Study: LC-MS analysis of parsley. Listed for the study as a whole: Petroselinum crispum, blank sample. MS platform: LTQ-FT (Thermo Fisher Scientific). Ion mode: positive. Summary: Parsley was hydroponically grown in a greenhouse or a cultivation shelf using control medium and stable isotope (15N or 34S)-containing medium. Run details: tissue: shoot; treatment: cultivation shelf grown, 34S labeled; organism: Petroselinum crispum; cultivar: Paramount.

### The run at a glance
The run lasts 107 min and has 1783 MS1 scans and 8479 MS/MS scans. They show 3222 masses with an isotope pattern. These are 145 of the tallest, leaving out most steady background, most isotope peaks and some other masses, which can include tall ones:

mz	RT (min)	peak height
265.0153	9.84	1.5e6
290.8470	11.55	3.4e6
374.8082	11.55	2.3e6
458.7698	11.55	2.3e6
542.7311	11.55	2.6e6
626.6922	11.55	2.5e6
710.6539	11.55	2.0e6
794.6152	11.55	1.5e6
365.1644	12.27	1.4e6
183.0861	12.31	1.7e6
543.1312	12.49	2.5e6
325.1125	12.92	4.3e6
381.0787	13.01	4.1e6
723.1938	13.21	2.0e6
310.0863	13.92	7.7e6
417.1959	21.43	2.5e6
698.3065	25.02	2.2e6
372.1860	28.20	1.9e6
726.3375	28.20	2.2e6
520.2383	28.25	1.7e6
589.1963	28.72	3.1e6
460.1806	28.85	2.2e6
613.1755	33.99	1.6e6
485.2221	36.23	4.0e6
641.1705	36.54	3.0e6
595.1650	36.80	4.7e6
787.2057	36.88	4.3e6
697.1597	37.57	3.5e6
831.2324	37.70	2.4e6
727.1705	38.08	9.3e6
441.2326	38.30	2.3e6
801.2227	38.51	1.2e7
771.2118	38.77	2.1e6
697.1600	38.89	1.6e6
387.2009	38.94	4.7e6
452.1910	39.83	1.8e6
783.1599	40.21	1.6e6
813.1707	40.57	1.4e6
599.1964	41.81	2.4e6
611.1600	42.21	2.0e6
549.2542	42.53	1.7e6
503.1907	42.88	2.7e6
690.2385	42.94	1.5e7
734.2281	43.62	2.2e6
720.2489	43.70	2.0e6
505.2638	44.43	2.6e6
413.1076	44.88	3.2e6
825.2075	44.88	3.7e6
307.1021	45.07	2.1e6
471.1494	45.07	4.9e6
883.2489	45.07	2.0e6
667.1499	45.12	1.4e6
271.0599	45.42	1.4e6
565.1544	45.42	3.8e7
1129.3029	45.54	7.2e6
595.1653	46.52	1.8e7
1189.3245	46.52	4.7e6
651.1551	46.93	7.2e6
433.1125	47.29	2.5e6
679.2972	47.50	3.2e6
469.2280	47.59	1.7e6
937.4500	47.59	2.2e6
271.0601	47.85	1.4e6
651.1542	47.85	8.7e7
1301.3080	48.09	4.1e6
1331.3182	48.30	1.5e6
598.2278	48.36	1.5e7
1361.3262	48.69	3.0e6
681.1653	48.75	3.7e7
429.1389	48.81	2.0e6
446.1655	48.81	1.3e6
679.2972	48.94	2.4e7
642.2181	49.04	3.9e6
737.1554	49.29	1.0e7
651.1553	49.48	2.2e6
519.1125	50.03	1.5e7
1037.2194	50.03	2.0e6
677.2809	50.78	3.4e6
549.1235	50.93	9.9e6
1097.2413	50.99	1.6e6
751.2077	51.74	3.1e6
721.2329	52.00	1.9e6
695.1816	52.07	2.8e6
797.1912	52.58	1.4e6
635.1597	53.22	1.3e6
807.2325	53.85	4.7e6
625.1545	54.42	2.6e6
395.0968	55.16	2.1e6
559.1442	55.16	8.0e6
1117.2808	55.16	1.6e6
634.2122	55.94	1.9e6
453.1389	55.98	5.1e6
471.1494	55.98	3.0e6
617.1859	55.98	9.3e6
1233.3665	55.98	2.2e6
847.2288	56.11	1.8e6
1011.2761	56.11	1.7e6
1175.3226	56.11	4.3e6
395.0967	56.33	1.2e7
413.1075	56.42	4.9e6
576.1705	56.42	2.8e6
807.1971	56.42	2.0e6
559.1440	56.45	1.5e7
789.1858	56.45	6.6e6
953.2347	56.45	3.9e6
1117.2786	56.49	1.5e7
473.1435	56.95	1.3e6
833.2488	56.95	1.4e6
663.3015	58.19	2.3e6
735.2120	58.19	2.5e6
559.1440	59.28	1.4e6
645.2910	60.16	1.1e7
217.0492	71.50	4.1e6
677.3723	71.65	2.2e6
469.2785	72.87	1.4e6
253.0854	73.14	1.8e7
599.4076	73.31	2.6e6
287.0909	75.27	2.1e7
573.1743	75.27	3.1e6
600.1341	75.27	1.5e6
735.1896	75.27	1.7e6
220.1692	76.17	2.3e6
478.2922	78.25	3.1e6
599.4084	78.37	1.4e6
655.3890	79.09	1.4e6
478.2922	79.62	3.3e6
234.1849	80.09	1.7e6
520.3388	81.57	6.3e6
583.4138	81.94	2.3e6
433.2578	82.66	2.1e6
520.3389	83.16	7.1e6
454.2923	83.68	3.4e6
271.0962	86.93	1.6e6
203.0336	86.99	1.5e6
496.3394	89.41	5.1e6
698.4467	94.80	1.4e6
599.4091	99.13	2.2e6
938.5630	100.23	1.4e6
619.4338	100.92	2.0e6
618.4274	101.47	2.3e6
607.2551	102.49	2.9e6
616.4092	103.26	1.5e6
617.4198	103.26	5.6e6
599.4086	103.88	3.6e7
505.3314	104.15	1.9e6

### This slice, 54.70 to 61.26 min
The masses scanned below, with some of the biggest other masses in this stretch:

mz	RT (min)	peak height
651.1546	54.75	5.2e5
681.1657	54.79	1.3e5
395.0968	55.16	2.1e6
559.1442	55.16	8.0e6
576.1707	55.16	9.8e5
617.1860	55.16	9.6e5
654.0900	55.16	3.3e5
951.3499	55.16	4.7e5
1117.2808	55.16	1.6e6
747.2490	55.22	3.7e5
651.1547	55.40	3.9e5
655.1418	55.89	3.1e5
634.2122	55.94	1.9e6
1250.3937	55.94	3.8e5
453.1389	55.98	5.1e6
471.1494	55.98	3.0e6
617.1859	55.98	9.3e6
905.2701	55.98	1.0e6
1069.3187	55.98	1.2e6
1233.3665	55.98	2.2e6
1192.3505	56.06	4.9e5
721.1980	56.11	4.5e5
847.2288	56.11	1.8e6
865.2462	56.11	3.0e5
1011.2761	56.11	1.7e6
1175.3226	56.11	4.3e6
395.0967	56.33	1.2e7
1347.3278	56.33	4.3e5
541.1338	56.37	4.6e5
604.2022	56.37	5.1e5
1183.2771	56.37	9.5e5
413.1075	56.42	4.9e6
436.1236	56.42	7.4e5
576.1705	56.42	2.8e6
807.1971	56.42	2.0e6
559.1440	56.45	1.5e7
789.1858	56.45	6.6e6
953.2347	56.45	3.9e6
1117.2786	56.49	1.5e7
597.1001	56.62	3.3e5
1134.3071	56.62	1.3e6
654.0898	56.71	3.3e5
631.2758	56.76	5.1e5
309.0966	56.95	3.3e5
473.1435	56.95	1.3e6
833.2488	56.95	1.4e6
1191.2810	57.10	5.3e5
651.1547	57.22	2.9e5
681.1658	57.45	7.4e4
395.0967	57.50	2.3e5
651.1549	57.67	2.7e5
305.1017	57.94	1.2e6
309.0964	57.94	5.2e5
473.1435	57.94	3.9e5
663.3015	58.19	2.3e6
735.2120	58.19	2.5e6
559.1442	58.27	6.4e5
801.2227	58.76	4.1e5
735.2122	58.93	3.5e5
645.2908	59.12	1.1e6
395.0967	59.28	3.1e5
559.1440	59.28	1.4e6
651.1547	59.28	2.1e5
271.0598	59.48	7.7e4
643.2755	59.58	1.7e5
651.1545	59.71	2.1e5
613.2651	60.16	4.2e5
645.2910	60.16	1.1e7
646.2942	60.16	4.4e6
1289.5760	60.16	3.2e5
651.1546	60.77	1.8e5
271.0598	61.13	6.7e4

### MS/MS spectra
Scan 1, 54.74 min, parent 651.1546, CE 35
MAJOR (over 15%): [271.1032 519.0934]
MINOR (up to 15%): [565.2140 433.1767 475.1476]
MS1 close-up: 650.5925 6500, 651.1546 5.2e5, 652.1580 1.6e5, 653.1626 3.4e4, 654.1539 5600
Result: Ion formula C29H31O17+; adduct and structure open. A better scan would help confirm this.
Annotated peaks:
m/z 271.1032 C9H19O9+
m/z 519.0934 C27H19O11+

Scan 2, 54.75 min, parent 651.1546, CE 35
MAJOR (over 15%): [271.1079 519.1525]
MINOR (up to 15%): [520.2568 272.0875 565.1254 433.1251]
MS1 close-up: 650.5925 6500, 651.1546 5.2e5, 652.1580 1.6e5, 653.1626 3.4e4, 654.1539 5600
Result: Ion formula C29H31O17+; adduct and structure open. A better scan would help confirm this. Much of the strong signal is not assigned to this ion.

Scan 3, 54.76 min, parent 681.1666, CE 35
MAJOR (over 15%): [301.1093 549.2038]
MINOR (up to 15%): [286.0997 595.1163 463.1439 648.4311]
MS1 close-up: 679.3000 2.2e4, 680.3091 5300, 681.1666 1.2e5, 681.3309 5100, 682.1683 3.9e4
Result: Candidate ion formulas, none certain: C22H39N2O18P2+, score 0.34.

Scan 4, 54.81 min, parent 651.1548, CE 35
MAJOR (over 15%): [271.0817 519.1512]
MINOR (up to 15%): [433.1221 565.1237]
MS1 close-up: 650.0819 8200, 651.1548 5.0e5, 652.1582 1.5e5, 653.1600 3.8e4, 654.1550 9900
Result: Ion formula C29H31O17+; adduct and structure open. A better scan would help confirm this.
Annotated peaks:
m/z 271.0817 C12H15O7+
m/z 519.1512 C25H27O12+

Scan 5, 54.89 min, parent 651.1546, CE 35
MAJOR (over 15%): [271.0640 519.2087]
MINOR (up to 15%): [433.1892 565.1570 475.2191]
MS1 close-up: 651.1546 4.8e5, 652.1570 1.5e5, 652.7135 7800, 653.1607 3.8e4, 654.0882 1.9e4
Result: Ion formula C29H31O17+; adduct and structure open. A better scan would help confirm this.

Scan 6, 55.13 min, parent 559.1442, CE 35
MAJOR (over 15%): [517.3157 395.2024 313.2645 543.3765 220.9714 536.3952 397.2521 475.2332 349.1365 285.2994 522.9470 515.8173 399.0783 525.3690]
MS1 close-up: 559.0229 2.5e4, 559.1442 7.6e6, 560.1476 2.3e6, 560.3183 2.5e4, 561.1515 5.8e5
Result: Ion formula probably C27H27O13+. Much of the strong signal is not assigned to this ion.

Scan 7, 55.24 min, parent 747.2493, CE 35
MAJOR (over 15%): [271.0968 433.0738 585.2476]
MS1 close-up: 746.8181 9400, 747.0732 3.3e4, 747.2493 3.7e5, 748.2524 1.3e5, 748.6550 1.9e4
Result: Candidate ion formulas, none certain: C34H44NaO17+, score 0.09.

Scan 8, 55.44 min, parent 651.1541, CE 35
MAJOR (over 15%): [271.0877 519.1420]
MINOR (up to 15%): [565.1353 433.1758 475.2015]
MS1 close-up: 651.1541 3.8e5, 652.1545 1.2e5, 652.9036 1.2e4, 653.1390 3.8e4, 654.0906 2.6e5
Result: Candidate ion formulas, none certain: C33H33O10P2+, score 0.18.

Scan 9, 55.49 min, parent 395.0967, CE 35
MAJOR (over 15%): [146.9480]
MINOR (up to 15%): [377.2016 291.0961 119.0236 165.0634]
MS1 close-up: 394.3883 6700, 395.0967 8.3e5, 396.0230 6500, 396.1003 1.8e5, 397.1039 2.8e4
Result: Candidate ion formulas, none certain: C12H20N4O9P+, score 0.13.

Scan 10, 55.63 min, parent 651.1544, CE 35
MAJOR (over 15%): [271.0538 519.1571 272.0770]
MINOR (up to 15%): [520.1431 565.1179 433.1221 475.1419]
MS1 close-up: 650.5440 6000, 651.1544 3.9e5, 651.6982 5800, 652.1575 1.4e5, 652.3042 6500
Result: Candidate ion formulas, none certain: C23H32N4O16P+, score 0.09.

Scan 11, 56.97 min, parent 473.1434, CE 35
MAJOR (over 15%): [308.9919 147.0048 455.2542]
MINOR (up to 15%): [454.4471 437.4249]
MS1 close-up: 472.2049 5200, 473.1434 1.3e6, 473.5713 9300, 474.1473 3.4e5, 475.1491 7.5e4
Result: Candidate ion formulas, none certain: C21H27N2NaO7P+, score 0.12.

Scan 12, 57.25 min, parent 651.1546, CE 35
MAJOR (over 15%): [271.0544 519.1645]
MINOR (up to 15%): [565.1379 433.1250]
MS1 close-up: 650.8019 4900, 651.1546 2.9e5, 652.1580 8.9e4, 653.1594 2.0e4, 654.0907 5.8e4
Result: Ion formula C29H31O17+; adduct and structure open. A better scan would help confirm this.

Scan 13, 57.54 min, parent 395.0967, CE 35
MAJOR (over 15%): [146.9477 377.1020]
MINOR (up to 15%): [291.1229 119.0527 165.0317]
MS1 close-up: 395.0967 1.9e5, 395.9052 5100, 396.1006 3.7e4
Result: Candidate ion formulas, none certain: C12H20N4O9P+, score 0.17.

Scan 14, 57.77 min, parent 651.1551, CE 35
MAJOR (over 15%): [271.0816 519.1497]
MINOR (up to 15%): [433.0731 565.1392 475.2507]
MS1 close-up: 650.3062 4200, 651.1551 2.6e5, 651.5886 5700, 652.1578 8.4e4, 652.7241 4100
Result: Candidate ion formulas, none certain: C27H32NaO17+, score 0.13.

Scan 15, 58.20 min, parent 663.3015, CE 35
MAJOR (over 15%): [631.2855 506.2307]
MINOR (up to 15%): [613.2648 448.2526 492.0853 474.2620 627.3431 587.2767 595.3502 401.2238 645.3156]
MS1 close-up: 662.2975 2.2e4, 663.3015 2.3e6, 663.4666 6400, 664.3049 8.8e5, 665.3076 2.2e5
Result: No confident match or formula.

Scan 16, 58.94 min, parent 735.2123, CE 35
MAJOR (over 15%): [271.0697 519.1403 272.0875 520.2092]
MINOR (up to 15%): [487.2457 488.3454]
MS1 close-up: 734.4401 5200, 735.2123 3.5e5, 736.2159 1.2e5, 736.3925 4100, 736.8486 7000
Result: Candidate ion formulas, none certain: C28H40N4O17P+, score 0.12.

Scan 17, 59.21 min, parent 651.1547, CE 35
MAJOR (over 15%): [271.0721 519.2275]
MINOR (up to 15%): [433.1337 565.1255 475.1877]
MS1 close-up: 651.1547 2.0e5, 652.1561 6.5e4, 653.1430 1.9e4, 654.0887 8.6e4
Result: Ion formula C29H31O17+; adduct and structure open. A better scan would help confirm this. Much of the strong signal is not assigned to this ion.

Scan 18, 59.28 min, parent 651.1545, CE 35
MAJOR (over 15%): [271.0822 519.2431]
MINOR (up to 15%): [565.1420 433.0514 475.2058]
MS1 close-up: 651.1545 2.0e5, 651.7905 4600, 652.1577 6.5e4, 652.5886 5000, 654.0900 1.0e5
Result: Ion formula C29H31O17+; adduct and structure open. A better scan would help confirm this.
Annotated peaks:
m/z 271.0822 C12H15O7+

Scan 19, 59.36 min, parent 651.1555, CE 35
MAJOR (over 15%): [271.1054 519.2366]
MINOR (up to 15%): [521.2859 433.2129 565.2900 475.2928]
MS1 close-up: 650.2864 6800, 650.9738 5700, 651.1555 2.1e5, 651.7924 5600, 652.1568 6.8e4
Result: Ion formula C29H31O17+; adduct and structure open. A better scan would help confirm this. Much of the strong signal is not assigned to this ion.

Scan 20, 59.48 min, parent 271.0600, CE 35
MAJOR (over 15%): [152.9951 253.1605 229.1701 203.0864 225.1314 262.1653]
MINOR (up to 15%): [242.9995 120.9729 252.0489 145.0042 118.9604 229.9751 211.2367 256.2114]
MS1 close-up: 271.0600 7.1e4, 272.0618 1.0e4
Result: Ion formula probably C15H11O5+. A better scan would help confirm this. Much of the strong signal is not assigned to this ion.

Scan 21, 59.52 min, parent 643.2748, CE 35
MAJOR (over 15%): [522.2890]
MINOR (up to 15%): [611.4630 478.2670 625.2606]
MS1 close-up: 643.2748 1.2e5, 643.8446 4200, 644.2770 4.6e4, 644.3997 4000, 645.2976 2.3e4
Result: Candidate ion formulas, none certain: C38H45O5P2+, score 0.21.

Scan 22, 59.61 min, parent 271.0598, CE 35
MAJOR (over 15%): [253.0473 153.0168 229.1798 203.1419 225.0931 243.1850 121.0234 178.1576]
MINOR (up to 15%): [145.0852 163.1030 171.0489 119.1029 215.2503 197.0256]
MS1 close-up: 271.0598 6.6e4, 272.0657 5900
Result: Ion formula probably C15H11O5+.

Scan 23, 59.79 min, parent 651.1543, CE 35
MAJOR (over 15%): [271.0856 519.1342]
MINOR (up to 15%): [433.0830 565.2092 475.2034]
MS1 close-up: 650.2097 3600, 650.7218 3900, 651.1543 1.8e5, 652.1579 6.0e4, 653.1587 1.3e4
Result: Candidate ion formulas, none certain: C21H37N2O17P2+, score 0.11.

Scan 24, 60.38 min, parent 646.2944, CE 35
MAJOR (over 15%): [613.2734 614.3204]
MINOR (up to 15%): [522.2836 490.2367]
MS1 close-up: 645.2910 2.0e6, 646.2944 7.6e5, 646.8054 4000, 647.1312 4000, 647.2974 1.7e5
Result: Candidate ion formulas, none certain: C36H44N3O6S+, score 0.10.

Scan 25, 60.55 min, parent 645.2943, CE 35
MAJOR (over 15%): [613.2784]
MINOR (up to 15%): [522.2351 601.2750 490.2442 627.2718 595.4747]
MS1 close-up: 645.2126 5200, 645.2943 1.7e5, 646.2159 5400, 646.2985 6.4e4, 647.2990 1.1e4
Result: Formula C33H37FN8O5 ([M+H]+), rings plus double bonds: 19. No structure assigned.

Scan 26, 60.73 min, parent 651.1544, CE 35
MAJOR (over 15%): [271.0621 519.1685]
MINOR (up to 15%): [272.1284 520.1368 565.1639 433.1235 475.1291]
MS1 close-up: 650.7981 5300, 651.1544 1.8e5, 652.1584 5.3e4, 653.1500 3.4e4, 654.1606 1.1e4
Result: Ion formula C29H31O17+; adduct and structure open. A better scan would help confirm this.

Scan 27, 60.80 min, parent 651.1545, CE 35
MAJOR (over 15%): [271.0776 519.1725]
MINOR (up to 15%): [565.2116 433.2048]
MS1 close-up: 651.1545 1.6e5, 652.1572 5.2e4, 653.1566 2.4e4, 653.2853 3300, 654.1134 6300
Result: Ion formula C29H31O17+; adduct and structure open. A better scan would help confirm this.

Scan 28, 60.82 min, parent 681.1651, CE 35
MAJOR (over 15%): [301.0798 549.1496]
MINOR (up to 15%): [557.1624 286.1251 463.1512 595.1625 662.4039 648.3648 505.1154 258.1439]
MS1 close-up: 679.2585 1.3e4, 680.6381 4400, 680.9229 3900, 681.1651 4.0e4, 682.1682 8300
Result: Candidate ion formulas, none certain: C24H34N4O17P+, score 0.11.

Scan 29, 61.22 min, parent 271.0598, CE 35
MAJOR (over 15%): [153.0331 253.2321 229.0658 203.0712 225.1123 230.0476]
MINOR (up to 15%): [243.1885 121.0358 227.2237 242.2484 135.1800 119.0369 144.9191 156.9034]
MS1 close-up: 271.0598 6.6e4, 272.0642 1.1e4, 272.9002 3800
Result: Ion formula probably C15H11O5+. Much of the strong signal is not assigned to this ion.

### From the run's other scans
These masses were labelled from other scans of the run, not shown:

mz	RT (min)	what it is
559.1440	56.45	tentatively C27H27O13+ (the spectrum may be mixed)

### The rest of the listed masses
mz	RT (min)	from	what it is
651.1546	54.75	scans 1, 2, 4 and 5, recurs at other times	probably C29H31O17+ (perhaps background, or a peak's tail)
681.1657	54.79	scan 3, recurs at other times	unknown (perhaps background, or a peak's tail)
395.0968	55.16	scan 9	unknown
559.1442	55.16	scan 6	tentatively C27H27O13+ (the spectrum may be mixed), which with 576.1707 and 1117.2808 fits [M+H]+ of C27H26O13
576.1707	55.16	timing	probably [M+NH4]+ of the molecule that gives 559.1442 (tentatively C27H26O13)
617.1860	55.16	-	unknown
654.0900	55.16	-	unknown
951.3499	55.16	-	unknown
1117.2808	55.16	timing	probably [2M+H]+ of the molecule that gives 559.1442 (tentatively C27H26O13)
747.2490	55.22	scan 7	unknown
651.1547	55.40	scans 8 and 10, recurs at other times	unknown (perhaps background, or a peak's tail)
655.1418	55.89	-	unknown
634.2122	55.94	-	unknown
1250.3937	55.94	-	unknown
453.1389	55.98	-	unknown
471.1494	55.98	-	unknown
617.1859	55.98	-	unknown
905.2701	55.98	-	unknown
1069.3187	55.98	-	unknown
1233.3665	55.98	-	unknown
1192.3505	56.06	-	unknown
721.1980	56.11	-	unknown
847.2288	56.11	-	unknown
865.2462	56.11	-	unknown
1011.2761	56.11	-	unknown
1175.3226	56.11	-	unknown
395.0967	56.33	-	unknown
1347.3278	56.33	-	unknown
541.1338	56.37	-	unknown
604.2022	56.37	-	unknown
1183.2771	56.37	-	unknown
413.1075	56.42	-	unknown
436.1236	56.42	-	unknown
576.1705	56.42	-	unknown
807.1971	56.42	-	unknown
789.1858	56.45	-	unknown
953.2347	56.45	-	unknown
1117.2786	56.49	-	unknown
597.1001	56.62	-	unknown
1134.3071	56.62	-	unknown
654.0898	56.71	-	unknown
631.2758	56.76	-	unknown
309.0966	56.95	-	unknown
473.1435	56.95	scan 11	unknown
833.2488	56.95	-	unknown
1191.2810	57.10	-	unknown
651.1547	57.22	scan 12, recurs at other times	probably C29H31O17+ (perhaps background, or a peak's tail)
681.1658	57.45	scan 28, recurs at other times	unknown (perhaps background, or a peak's tail)
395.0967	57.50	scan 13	unknown
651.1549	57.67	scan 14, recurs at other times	unknown (perhaps background, or a peak's tail)
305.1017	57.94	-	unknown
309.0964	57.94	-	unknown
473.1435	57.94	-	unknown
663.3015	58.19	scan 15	unknown
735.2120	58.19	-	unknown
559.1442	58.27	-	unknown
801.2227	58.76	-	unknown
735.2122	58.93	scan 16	unknown
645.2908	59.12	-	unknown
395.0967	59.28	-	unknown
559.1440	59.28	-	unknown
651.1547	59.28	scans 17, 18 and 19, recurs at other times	probably C29H31O17+ (the spectrum may be mixed) (perhaps background, or a peak's tail)
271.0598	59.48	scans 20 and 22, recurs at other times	tentatively C15H11O5+ (the spectrum may be mixed) (perhaps background, or a peak's tail)
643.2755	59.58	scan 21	unknown
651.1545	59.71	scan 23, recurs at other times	unknown (perhaps background, or a peak's tail)
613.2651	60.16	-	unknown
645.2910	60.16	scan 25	probably C33H37FN8O5 [M+H]+
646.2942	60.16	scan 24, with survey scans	probably an isotope peak of 645.2910
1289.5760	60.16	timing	probably [2M+H]+ of the molecule that gives 645.2910 (C33H37FN8O5)
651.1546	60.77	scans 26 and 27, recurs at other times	probably C29H31O17+ (perhaps background, or a peak's tail)
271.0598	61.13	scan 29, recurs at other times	tentatively C15H11O5+ (the spectrum may be mixed) (perhaps background, or a peak's tail)

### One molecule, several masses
- At 55.16 min, 3 masses probably come from one molecule, C27H26O13: 559.1442 [M+H]+, 576.1707 [M+NH4]+ and 1117.2808 [2M+H]+.
- At 60.16 min, 2 masses probably come from one molecule, C33H37FN8O5: 645.2910 [M+H]+ and 1289.5760 [2M+H]+.